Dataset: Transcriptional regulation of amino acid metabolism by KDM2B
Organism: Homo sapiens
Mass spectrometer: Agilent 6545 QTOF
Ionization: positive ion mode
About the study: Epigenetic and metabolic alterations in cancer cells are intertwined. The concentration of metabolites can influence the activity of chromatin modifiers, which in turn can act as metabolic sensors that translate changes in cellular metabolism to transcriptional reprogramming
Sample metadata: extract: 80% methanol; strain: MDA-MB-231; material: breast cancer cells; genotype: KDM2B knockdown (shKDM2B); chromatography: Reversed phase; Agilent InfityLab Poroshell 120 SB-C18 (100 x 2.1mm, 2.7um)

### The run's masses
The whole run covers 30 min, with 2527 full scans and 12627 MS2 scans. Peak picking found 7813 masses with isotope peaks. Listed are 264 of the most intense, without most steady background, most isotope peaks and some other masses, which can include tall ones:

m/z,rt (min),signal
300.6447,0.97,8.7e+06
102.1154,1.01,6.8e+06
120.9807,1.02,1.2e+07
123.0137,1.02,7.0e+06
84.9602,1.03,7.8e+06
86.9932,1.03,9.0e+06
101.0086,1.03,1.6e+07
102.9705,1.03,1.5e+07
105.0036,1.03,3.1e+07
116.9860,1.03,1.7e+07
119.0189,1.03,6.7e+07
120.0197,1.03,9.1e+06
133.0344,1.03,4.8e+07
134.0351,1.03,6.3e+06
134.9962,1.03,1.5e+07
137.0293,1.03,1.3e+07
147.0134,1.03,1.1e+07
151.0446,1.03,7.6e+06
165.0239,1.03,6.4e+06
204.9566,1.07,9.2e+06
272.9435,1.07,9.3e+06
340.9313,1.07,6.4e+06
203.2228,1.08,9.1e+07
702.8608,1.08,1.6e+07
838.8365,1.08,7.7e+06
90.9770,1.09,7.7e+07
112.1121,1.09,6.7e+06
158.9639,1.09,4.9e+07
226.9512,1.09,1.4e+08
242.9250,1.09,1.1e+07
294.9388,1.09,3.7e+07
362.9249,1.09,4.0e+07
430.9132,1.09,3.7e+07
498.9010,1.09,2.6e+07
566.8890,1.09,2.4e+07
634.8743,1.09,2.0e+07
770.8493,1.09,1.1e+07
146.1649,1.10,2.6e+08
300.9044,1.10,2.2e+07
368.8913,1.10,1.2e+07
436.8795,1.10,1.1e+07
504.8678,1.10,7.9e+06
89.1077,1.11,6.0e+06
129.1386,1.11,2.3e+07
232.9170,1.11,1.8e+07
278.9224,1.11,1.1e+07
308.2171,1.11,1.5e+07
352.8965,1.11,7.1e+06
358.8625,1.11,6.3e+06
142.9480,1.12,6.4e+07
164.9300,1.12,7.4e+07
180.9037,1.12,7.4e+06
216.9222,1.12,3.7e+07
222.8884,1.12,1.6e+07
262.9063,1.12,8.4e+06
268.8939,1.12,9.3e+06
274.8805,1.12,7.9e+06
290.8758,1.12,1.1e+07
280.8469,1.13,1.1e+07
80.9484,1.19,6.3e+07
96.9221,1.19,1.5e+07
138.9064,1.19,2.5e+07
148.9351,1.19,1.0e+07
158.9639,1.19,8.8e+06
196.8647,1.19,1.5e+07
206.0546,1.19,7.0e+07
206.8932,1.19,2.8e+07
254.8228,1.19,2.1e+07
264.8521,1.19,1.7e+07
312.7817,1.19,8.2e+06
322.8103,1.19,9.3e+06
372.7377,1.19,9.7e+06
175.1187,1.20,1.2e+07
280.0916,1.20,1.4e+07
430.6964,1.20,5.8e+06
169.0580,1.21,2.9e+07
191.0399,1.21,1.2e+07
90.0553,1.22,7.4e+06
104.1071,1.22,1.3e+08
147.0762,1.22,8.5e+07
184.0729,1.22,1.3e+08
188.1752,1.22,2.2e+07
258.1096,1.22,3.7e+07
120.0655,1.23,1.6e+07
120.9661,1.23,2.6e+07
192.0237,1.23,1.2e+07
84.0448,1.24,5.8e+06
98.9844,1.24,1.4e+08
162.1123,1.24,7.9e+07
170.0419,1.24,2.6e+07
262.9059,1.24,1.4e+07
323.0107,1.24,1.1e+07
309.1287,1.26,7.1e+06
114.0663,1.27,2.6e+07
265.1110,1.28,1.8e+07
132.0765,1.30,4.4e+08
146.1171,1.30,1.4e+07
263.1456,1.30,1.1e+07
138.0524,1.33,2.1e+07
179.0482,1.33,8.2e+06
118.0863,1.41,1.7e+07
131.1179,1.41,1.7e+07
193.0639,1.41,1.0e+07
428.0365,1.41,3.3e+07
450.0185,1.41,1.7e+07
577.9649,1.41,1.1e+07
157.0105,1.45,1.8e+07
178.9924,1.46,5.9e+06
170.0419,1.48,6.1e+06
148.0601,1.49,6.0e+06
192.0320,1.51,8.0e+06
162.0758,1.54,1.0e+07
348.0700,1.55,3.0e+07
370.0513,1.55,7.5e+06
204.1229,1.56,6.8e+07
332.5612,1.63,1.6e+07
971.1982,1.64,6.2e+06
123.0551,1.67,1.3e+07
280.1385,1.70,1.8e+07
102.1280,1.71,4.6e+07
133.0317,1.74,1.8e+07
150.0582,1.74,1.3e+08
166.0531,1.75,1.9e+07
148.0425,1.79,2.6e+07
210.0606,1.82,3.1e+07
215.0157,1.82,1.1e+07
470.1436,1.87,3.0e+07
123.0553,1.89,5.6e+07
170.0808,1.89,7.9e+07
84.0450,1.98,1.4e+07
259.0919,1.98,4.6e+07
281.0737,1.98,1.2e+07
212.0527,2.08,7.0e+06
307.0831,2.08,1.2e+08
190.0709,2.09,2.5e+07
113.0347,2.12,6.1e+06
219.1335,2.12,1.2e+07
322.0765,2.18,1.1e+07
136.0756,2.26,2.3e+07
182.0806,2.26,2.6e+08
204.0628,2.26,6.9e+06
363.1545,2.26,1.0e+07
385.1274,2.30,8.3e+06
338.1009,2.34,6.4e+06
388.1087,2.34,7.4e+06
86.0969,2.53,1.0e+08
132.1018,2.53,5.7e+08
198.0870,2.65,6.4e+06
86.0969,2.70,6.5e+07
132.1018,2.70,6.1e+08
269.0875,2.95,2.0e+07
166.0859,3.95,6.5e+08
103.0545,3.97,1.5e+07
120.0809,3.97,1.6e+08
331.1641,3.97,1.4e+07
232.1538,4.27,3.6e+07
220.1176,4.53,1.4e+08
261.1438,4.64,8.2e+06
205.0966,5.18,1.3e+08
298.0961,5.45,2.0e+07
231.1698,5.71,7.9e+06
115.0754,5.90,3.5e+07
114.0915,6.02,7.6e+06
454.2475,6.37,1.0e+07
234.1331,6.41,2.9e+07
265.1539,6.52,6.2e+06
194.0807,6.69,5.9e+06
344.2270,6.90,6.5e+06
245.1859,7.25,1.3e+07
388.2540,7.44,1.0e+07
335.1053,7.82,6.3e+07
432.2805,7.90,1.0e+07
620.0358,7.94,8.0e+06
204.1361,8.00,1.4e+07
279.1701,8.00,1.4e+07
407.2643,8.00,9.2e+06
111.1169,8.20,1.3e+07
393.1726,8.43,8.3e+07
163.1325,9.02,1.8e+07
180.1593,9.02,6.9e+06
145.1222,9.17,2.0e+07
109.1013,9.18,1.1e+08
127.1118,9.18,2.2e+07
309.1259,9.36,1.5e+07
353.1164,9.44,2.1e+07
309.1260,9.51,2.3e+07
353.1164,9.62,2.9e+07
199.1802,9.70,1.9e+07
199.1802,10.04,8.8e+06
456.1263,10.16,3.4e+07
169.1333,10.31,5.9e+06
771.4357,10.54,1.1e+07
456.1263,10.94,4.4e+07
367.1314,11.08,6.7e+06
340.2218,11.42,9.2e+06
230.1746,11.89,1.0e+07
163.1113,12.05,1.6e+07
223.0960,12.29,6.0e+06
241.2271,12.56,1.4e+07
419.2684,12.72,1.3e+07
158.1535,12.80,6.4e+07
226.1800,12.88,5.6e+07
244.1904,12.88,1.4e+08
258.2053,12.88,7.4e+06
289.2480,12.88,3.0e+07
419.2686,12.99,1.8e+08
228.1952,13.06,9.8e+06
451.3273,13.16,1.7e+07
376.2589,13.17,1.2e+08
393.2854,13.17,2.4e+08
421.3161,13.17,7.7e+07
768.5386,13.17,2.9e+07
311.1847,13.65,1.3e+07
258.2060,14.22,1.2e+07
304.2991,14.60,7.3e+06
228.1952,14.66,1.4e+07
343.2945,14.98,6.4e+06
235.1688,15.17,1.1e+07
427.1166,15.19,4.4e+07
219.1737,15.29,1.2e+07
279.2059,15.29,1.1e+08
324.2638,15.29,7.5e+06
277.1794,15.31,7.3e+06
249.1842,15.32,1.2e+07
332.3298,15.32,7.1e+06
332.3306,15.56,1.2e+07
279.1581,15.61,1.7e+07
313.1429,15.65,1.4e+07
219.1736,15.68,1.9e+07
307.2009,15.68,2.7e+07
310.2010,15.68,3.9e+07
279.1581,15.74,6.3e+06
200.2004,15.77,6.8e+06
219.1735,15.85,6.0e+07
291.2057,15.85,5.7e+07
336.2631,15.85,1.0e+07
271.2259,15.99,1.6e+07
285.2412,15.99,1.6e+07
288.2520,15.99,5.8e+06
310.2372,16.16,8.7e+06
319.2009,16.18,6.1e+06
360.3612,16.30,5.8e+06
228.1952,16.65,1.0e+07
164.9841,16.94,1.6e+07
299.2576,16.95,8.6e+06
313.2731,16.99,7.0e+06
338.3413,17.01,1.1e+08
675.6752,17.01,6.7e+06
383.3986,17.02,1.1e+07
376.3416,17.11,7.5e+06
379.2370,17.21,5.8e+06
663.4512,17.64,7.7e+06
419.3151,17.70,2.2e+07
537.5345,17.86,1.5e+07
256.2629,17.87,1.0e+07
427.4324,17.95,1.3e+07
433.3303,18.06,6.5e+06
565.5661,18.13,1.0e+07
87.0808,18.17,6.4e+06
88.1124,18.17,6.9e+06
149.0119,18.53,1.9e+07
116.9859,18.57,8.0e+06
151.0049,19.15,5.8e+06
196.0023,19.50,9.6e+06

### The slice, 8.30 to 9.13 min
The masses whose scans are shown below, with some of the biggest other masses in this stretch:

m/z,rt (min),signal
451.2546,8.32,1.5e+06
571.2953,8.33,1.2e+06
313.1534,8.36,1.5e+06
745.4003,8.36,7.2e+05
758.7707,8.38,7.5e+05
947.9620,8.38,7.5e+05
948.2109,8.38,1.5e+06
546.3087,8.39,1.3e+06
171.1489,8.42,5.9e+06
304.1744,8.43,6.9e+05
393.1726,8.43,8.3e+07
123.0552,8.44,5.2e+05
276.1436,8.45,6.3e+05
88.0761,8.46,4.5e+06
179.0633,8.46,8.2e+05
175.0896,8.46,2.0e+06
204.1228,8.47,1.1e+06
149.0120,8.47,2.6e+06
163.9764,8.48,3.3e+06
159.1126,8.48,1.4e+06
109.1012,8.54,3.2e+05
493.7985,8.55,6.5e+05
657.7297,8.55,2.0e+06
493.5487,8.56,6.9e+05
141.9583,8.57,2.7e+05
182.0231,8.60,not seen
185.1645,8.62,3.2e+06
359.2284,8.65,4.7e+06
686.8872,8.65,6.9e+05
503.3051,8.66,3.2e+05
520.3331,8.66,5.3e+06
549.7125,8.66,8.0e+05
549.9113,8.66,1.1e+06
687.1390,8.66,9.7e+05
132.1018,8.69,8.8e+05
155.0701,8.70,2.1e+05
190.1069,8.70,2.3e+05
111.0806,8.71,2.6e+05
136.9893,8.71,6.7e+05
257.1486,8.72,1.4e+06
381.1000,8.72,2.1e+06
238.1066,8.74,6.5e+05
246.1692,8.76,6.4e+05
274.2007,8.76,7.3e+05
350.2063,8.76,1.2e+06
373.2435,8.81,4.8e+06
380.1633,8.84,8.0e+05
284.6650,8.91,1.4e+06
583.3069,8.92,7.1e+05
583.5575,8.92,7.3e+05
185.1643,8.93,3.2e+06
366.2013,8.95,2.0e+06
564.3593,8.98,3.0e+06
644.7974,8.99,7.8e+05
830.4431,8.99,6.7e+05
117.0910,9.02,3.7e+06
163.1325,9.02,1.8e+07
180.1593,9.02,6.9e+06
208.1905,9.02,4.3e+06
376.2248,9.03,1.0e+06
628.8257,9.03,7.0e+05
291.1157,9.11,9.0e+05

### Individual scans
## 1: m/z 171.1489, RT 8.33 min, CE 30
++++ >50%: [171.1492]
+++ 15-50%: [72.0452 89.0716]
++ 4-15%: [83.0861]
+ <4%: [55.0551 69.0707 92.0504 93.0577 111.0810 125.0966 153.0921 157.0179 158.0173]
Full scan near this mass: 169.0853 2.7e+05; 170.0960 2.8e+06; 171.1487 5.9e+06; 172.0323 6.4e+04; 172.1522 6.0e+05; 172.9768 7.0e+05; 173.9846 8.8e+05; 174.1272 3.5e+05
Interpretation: The ion is C9H19N2O+. Estimated probability 1.00.
Peak assignments: 72.0452: C3H6NO+ (loss of C6H13N) | 83.0861: C6H11+ (loss of C3H8N2O) | 89.0716: C3H9N2O+ (loss of C6H10) | 171.1492: C9H19N2O+ (precursor)

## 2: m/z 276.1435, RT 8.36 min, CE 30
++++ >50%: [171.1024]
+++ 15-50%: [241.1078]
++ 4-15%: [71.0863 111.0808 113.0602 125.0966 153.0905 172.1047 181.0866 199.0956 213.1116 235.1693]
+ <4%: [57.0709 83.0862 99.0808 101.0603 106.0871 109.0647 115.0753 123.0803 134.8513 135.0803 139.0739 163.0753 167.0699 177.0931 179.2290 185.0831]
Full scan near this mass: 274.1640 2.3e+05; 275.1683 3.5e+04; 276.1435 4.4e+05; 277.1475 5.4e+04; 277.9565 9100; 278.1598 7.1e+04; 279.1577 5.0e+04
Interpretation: Ion C12H22NO6+, likely [M+NH4]+ of C12H18O6; structure open. Estimated probability 0.96.
Peak assignments: 71.0863: C5H11+ | 111.0808: C7H11O+ | 113.0602: C6H9O2+ | 125.0966: C8H13O+ | 171.1024: C9H15O3+ | 181.0866: C10H13O3+ | 241.1078: C12H17O5+ (loss of H2O + NH3)

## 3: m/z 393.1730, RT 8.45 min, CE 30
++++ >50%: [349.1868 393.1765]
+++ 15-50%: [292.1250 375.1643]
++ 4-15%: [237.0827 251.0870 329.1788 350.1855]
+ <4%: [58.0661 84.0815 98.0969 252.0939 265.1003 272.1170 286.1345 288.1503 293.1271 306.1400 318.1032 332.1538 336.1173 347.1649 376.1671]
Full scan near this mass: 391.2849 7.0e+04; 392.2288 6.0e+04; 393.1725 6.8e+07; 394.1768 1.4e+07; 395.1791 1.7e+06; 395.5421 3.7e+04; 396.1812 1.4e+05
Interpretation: C19H22F2N4O3, seen as [M+H]+. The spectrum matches Sparfloxacin, c1(F)c(N2CC(C)NC(C)C2)c(F)c(N)c2c(=O)c(C(=O)O)cn(C3CC3)c12 (MSI level 2).
Peak assignments: 58.0661: C3H8N+ | 84.0815: C5H10N+ | 98.0969: C6H12N+ | 251.0870: C17H12FO+ | 292.1250: C18H15FN3+ | 306.1400: C19H17FN3+ | 375.1643: C19H21F2N4O2+ (loss of H2O) | 393.1765: C19H23F2N4O3+ (precursor)

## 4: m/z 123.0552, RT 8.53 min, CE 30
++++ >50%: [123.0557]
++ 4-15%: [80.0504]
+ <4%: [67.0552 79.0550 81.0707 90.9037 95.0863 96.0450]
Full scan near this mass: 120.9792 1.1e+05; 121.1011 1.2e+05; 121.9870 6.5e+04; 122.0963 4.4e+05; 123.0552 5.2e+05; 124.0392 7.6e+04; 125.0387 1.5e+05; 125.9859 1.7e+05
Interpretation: [M+H]+ of C6H6N2O, probably Nicotinamide, NC(=O)c1cccnc1. Estimated probability 0.88.
Candidates for C6H6N2O [M+H]+, with the chance of each: Nicotinamide, NC(=O)c1cccnc1 (88%) | Isonicotinamide, NC(=O)c1ccncc1 (6%) | something else (6%)
Peak assignments: 67.0552: C5H7+ (loss of CN2O) | 80.0504: C5H6N+ (loss of HNCO) | 96.0450: C5H6NO+ (loss of HCN) | 123.0557: C6H7N2O+ (precursor)

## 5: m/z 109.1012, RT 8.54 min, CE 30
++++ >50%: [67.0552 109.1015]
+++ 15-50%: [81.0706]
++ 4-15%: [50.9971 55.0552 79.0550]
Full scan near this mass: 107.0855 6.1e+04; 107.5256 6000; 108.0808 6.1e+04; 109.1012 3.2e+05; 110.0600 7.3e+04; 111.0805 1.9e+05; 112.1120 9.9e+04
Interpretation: The ion is C8H13+. Estimated probability 1.00.
Peak assignments: 55.0552: C4H7+ (loss of C4H6) | 67.0552: C5H7+ (loss of C3H6) | 79.0550: C6H7+ (loss of C2H6) | 81.0706: C6H9+ (loss of C2H4) | 109.1015: C8H13+ (precursor)

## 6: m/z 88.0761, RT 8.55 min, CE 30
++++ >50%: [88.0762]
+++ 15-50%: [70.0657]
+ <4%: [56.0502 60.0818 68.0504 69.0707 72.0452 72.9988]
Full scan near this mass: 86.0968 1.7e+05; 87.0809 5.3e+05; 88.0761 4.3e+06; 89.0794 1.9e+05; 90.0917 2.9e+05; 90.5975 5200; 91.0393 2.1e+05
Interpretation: The ion is C4H10NO+. Estimated probability 0.92.
Candidates, with the chance of each: Diethanolamine, OCCNCCO as [M+H-H2O]+ (28%) | 1,2-dimethylaziridin-2-ol, CN1CC1(C)O as [M+H]+ (5%) | 2-(1-Aziridinyl)ethanol, OCCN1CC1 as [M+H]+ (4%) | something else (63%)
Peak assignments: 56.0502: C3H6N+ (loss of CH4O) | 70.0657: C4H8N+ (loss of H2O) | 88.0762: C4H10NO+ (precursor)

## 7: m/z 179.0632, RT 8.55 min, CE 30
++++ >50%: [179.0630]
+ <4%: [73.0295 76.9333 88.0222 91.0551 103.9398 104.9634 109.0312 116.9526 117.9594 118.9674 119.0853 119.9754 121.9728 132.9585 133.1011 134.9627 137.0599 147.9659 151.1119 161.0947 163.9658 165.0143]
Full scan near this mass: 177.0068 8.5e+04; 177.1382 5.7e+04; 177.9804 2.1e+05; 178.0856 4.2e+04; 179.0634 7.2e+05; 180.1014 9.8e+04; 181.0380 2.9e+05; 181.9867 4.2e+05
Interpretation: Likely inorganic or metal-containing ion. This scan alone may not settle the call. Estimated probability 0.78.

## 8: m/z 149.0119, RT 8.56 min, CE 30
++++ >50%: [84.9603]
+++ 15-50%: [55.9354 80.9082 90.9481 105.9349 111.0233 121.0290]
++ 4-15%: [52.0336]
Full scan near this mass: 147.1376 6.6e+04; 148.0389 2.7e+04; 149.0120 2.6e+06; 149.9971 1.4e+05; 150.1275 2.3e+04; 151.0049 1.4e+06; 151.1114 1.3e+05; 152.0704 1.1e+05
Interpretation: Likely inorganic or metal-containing ion. Estimated probability 0.80.

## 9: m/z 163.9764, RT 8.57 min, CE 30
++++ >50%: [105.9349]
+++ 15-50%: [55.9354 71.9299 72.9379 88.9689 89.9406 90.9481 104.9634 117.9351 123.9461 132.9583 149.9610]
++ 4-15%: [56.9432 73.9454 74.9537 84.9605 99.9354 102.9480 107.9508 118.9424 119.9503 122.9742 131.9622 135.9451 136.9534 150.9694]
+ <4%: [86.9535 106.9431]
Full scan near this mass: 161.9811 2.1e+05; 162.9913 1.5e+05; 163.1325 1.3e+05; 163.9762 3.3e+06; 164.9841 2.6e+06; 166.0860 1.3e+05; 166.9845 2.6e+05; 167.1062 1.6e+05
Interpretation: Likely inorganic or metal-containing ion. Estimated probability 0.80.

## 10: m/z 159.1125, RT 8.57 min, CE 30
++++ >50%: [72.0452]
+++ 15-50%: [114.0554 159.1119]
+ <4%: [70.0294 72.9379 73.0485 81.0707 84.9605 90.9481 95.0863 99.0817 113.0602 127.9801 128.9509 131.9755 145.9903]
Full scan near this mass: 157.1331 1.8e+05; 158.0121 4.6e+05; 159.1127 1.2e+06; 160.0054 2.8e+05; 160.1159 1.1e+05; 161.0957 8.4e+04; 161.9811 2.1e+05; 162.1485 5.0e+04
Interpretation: Tentatively N,N-dimethylmorpholine-4-carboxamide, CN(C)C(=O)N1CCOCC1 (C7H14N2O2, [M+H]+). Estimated probability 0.55.
Candidates for C7H14N2O2 [M+H]+, with the chance of each: N,N-dimethylmorpholine-4-carboxamide, CN(C)C(=O)N1CCOCC1 (55%) | something else (45%)
Peak assignments: 72.0452: C3H6NO+ (loss of C4H9NO) | 114.0554: C5H8NO2+ (loss of C2H7N) | 159.1119: C7H15N2O2+ (precursor)

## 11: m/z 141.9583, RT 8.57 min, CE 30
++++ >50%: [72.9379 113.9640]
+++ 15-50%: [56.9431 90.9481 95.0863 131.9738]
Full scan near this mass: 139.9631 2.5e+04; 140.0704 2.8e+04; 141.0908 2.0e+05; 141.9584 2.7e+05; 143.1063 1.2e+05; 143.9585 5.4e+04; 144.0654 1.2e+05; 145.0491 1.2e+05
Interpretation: Likely inorganic or metal-containing ion. Estimated probability 0.80.

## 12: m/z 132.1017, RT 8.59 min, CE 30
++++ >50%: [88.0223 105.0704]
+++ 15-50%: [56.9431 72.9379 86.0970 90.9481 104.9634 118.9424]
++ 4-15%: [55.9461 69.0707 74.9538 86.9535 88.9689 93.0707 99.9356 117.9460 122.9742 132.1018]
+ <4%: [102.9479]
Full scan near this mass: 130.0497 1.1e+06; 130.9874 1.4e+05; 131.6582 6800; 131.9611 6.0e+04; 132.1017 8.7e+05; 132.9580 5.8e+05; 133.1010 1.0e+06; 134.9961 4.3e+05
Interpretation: The ion is C6H14NO2+. Much of the strong signal is not assigned to this ion.

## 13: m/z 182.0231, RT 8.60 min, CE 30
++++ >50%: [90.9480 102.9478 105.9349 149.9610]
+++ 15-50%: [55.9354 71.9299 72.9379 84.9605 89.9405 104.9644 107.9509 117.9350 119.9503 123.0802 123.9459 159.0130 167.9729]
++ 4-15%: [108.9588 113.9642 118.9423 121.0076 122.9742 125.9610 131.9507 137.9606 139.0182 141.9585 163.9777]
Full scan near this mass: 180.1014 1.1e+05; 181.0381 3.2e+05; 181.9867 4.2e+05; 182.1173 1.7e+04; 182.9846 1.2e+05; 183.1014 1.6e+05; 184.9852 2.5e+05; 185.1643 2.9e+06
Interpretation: Likely inorganic or metal-containing ion. Estimated probability 0.80.

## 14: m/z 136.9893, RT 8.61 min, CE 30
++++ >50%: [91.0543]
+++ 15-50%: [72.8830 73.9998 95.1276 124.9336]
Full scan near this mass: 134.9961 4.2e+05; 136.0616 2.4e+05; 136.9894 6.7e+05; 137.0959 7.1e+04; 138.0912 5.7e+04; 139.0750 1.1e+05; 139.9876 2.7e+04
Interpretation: Likely iron adduct ion: FeC2H9O3+. This scan alone may not settle the call. Estimated probability 0.93.

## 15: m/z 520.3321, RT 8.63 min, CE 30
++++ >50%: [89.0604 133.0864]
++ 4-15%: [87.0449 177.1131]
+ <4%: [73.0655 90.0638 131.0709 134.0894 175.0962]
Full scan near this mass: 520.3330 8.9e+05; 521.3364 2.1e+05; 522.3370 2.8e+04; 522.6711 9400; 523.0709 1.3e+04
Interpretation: Level 2: undecaethylene glycol | C22H46O12 | [M+NH4]+ | OCCOCCOCCOCCOCCOCCOCCOCCOCCOCCOCCO.
Peak assignments: 73.0655: C4H9O+ | 87.0449: C4H7O2+ | 89.0604: C4H9O2+ from *CCOCCO | 131.0709: C6H11O3+ | 133.0864: C6H13O3+ from *CCOCCOCCO | 175.0962: C8H15O4+ | 177.1131: C8H17O4+ from *CCOCCOCCOCCO

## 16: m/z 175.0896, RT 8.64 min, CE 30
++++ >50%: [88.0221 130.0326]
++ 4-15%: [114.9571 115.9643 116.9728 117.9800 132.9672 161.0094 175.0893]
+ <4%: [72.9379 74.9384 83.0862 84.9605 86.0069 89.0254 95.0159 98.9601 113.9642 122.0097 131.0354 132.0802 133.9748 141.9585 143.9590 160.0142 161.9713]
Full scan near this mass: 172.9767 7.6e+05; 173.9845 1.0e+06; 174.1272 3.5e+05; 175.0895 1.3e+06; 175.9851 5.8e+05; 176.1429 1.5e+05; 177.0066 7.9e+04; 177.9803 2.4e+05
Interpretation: Ion C7H15N2OS+, likely [M+H]+ of C7H14N2OS; structure open. Estimated probability 0.89.
Candidates for C7H14N2OS [M+H]+, with the chance of each: N,N-dimethylmorpholine-4-carbothioamide, CN(C)C(=S)N1CCOCC1 (37%) | something else (63%)
Peak assignments: 88.0221: C3H6NS+ (loss of C4H9NO) | 130.0326: C5H8NOS+ (loss of C2H7N) | 175.0893: C7H15N2OS+ (precursor)

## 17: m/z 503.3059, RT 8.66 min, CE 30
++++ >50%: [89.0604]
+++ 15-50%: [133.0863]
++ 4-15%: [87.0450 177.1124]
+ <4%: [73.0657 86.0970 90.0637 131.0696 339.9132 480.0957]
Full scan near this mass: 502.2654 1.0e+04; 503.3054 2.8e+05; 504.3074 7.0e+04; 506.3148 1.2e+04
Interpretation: Comes out with scan 15, and the two masses fit one molecule, C22H46O12, as [M+NH4]+ there and [M+H]+ here. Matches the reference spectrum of undecaethylene glycol. Formula C22H46O12, ion [M+H]+, structure OCCOCCOCCOCCOCCOCCOCCOCCOCCOCCOCCO.
Peak assignments: 87.0450: C4H7O2+ | 89.0604: C4H9O2+ from *CCOCCO | 133.0863: C6H13O3+ from *CCOCCOCCO | 177.1124: C8H17O4+ from *CCOCCOCCOCCO

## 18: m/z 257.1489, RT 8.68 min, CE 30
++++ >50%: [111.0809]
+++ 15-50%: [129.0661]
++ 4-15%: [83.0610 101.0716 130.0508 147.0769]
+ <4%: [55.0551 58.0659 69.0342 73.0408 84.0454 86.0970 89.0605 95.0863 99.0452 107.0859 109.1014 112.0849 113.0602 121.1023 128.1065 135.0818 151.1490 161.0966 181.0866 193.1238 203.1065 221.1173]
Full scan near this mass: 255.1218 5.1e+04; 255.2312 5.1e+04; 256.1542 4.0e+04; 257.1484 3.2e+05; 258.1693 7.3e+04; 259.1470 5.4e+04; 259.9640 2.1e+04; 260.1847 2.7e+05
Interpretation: Ion C12H21N2O4+, likely [M+H]+ of C12H20N2O4; structure open. Estimated probability 0.95.
Peak assignments: 83.0610: C4H7N2+ | 101.0716: C4H9N2O+ | 111.0809: C7H11O+ | 129.0661: C5H9N2O2+ | 130.0508: C5H8NO3+ | 147.0769: C5H11N2O3+

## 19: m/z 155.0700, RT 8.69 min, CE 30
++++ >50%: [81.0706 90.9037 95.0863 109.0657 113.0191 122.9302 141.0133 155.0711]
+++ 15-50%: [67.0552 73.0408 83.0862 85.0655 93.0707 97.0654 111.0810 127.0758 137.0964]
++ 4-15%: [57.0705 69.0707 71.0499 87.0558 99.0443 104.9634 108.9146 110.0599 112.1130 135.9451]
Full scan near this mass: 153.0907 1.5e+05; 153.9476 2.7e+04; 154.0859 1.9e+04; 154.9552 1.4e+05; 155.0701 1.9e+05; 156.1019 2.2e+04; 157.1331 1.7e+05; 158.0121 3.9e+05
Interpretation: The ion is C8H11O3+.

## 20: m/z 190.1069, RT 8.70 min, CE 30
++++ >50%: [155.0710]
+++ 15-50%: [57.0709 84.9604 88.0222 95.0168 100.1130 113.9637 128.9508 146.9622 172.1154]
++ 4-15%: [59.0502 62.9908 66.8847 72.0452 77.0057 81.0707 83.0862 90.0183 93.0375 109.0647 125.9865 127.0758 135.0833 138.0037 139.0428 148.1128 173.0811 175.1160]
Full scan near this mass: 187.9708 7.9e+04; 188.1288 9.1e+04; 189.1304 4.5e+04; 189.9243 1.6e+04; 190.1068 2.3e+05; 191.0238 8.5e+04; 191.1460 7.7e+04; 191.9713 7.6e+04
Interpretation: Ion C8H16NO4+, likely [M+NH4]+ of C8H12O4; structure open.

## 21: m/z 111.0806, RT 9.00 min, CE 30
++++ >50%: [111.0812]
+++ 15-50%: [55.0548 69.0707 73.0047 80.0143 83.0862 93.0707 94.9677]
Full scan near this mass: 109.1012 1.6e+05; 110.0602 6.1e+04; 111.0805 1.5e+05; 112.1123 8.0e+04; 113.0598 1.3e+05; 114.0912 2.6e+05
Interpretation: The ion is C7H11O+. Estimated probability 1.00.
Peak assignments: 55.0548: C4H7+ (loss of C3H4O) | 69.0707: C5H9+ (loss of C2H2O) | 83.0862: C6H11+ (loss of CO) | 93.0707: C7H9+ (loss of H2O) | 111.0812: C7H11O+ (precursor)

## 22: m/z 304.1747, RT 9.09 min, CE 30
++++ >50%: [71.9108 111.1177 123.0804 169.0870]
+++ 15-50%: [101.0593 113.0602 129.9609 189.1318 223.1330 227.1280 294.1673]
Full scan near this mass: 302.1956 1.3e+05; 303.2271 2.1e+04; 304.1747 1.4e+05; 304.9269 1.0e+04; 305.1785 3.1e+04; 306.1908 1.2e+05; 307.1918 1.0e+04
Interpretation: Best ion formula, uncertain: C14H26NO6+. Estimated probability 0.74.
Candidates for C14H22O6 [M+NH4]+, with the chance of each: C=C(C)C(=O)OCCOCCOCCOC(=O)C(=C)C (20%) | something else (80%)
Peak assignments: 101.0593: C5H9O2+ | 111.1177: C8H15+ | 113.0602: C6H9O2+ | 123.0804: C8H11O+ | 169.0870: C9H13O3+ | 223.1330: C13H19O3+ | 227.1280: C12H19O4+ (loss of C2H7NO2)

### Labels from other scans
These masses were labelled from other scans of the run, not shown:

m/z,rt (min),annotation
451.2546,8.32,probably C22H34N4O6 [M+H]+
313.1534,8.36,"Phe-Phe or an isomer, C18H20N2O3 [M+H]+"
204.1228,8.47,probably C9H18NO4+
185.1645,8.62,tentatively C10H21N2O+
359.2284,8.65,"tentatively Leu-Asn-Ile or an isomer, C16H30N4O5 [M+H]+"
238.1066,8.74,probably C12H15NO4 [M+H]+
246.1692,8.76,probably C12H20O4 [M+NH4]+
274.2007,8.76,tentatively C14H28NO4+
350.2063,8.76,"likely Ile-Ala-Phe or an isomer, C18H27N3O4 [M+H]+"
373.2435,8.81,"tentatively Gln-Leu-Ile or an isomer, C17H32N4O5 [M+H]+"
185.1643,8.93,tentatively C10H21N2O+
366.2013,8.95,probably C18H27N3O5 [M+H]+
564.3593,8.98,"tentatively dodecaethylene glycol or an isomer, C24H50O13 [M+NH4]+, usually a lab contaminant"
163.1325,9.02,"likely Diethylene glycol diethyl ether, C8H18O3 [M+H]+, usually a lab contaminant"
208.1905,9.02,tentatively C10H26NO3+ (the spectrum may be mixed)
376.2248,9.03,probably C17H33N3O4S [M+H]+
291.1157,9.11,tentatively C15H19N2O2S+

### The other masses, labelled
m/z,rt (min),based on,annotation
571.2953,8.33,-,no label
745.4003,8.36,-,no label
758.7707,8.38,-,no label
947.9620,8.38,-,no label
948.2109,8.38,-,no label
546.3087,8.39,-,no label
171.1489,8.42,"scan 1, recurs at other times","C9H19N2O+ (perhaps background, or a peak's tail)"
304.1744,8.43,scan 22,tentatively C14H26NO6+
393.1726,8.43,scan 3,"putatively Sparfloxacin, C19H22F2N4O3 [M+H]+"
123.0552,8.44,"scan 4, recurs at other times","likely Nicotinamide, C6H6N2O [M+H]+ (perhaps background, or a peak's tail)"
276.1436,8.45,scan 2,probably C12H18O6 [M+NH4]+
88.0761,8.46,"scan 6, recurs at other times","C4H10NO+ (perhaps background, or a peak's tail)"
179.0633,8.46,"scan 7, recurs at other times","probably an inorganic or metal-containing ion (perhaps background, or a peak's tail)"
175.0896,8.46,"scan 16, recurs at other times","probably C7H14N2OS [M+H]+ (perhaps background, or a peak's tail)"
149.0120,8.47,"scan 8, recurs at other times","probably an inorganic or metal-containing ion (perhaps background, or a peak's tail)"
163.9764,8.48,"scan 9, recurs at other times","probably an inorganic or metal-containing ion (perhaps background, or a peak's tail)"
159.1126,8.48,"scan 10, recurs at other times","tentatively N,N-dimethylmorpholine-4-carboxamide, C7H14N2O2 [M+H]+ (perhaps background, or a peak's tail)"
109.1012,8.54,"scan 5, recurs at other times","C8H13+ (perhaps background, or a peak's tail)"
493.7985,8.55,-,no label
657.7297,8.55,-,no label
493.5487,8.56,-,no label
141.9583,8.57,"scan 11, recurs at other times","probably an inorganic or metal-containing ion (perhaps background, or a peak's tail)"
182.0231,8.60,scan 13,"probably an inorganic or metal-containing ion (not in the survey scan, so doubtful)"
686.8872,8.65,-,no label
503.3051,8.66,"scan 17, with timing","probably [M+H]+ of the molecule that gives 520.3331 (putatively undecaethylene glycol), usually a lab contaminant"
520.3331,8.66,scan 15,"putatively undecaethylene glycol, C22H46O12 [M+NH4]+, usually a lab contaminant"
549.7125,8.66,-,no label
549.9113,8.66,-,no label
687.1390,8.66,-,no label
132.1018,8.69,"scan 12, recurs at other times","probably C6H14NO2+ (the spectrum may be mixed) (perhaps background, or a peak's tail)"
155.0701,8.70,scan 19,probably C8H11O3+
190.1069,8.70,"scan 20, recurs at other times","probably C8H12O4 [M+NH4]+ (perhaps background, or a peak's tail)"
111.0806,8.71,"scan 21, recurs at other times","C7H11O+ (perhaps background, or a peak's tail)"
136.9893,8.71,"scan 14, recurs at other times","probably an iron adduct ion (perhaps background, or a peak's tail)"
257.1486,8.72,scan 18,probably C12H20N2O4 [M+H]+
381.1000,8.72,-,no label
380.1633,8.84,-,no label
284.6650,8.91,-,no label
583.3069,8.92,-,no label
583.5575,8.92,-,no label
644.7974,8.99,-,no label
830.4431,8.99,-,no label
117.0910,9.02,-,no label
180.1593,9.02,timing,"probably [M+NH4]+ of the molecule that gives 163.1325 (likely Diethylene glycol diethyl ether), usually a lab contaminant"
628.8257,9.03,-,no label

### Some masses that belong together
- At 8.66 min, 2 masses probably come from one molecule, putatively undecaethylene glycol (C22H46O12), usually a lab contaminant: 520.3331 [M+NH4]+ and 503.3051 [M+H]+.
- At 9.02 min, 2 masses probably come from one molecule, likely Diethylene glycol diethyl ether (C8H18O3), usually a lab contaminant: 163.1325 [M+H]+ and 180.1593 [M+NH4]+.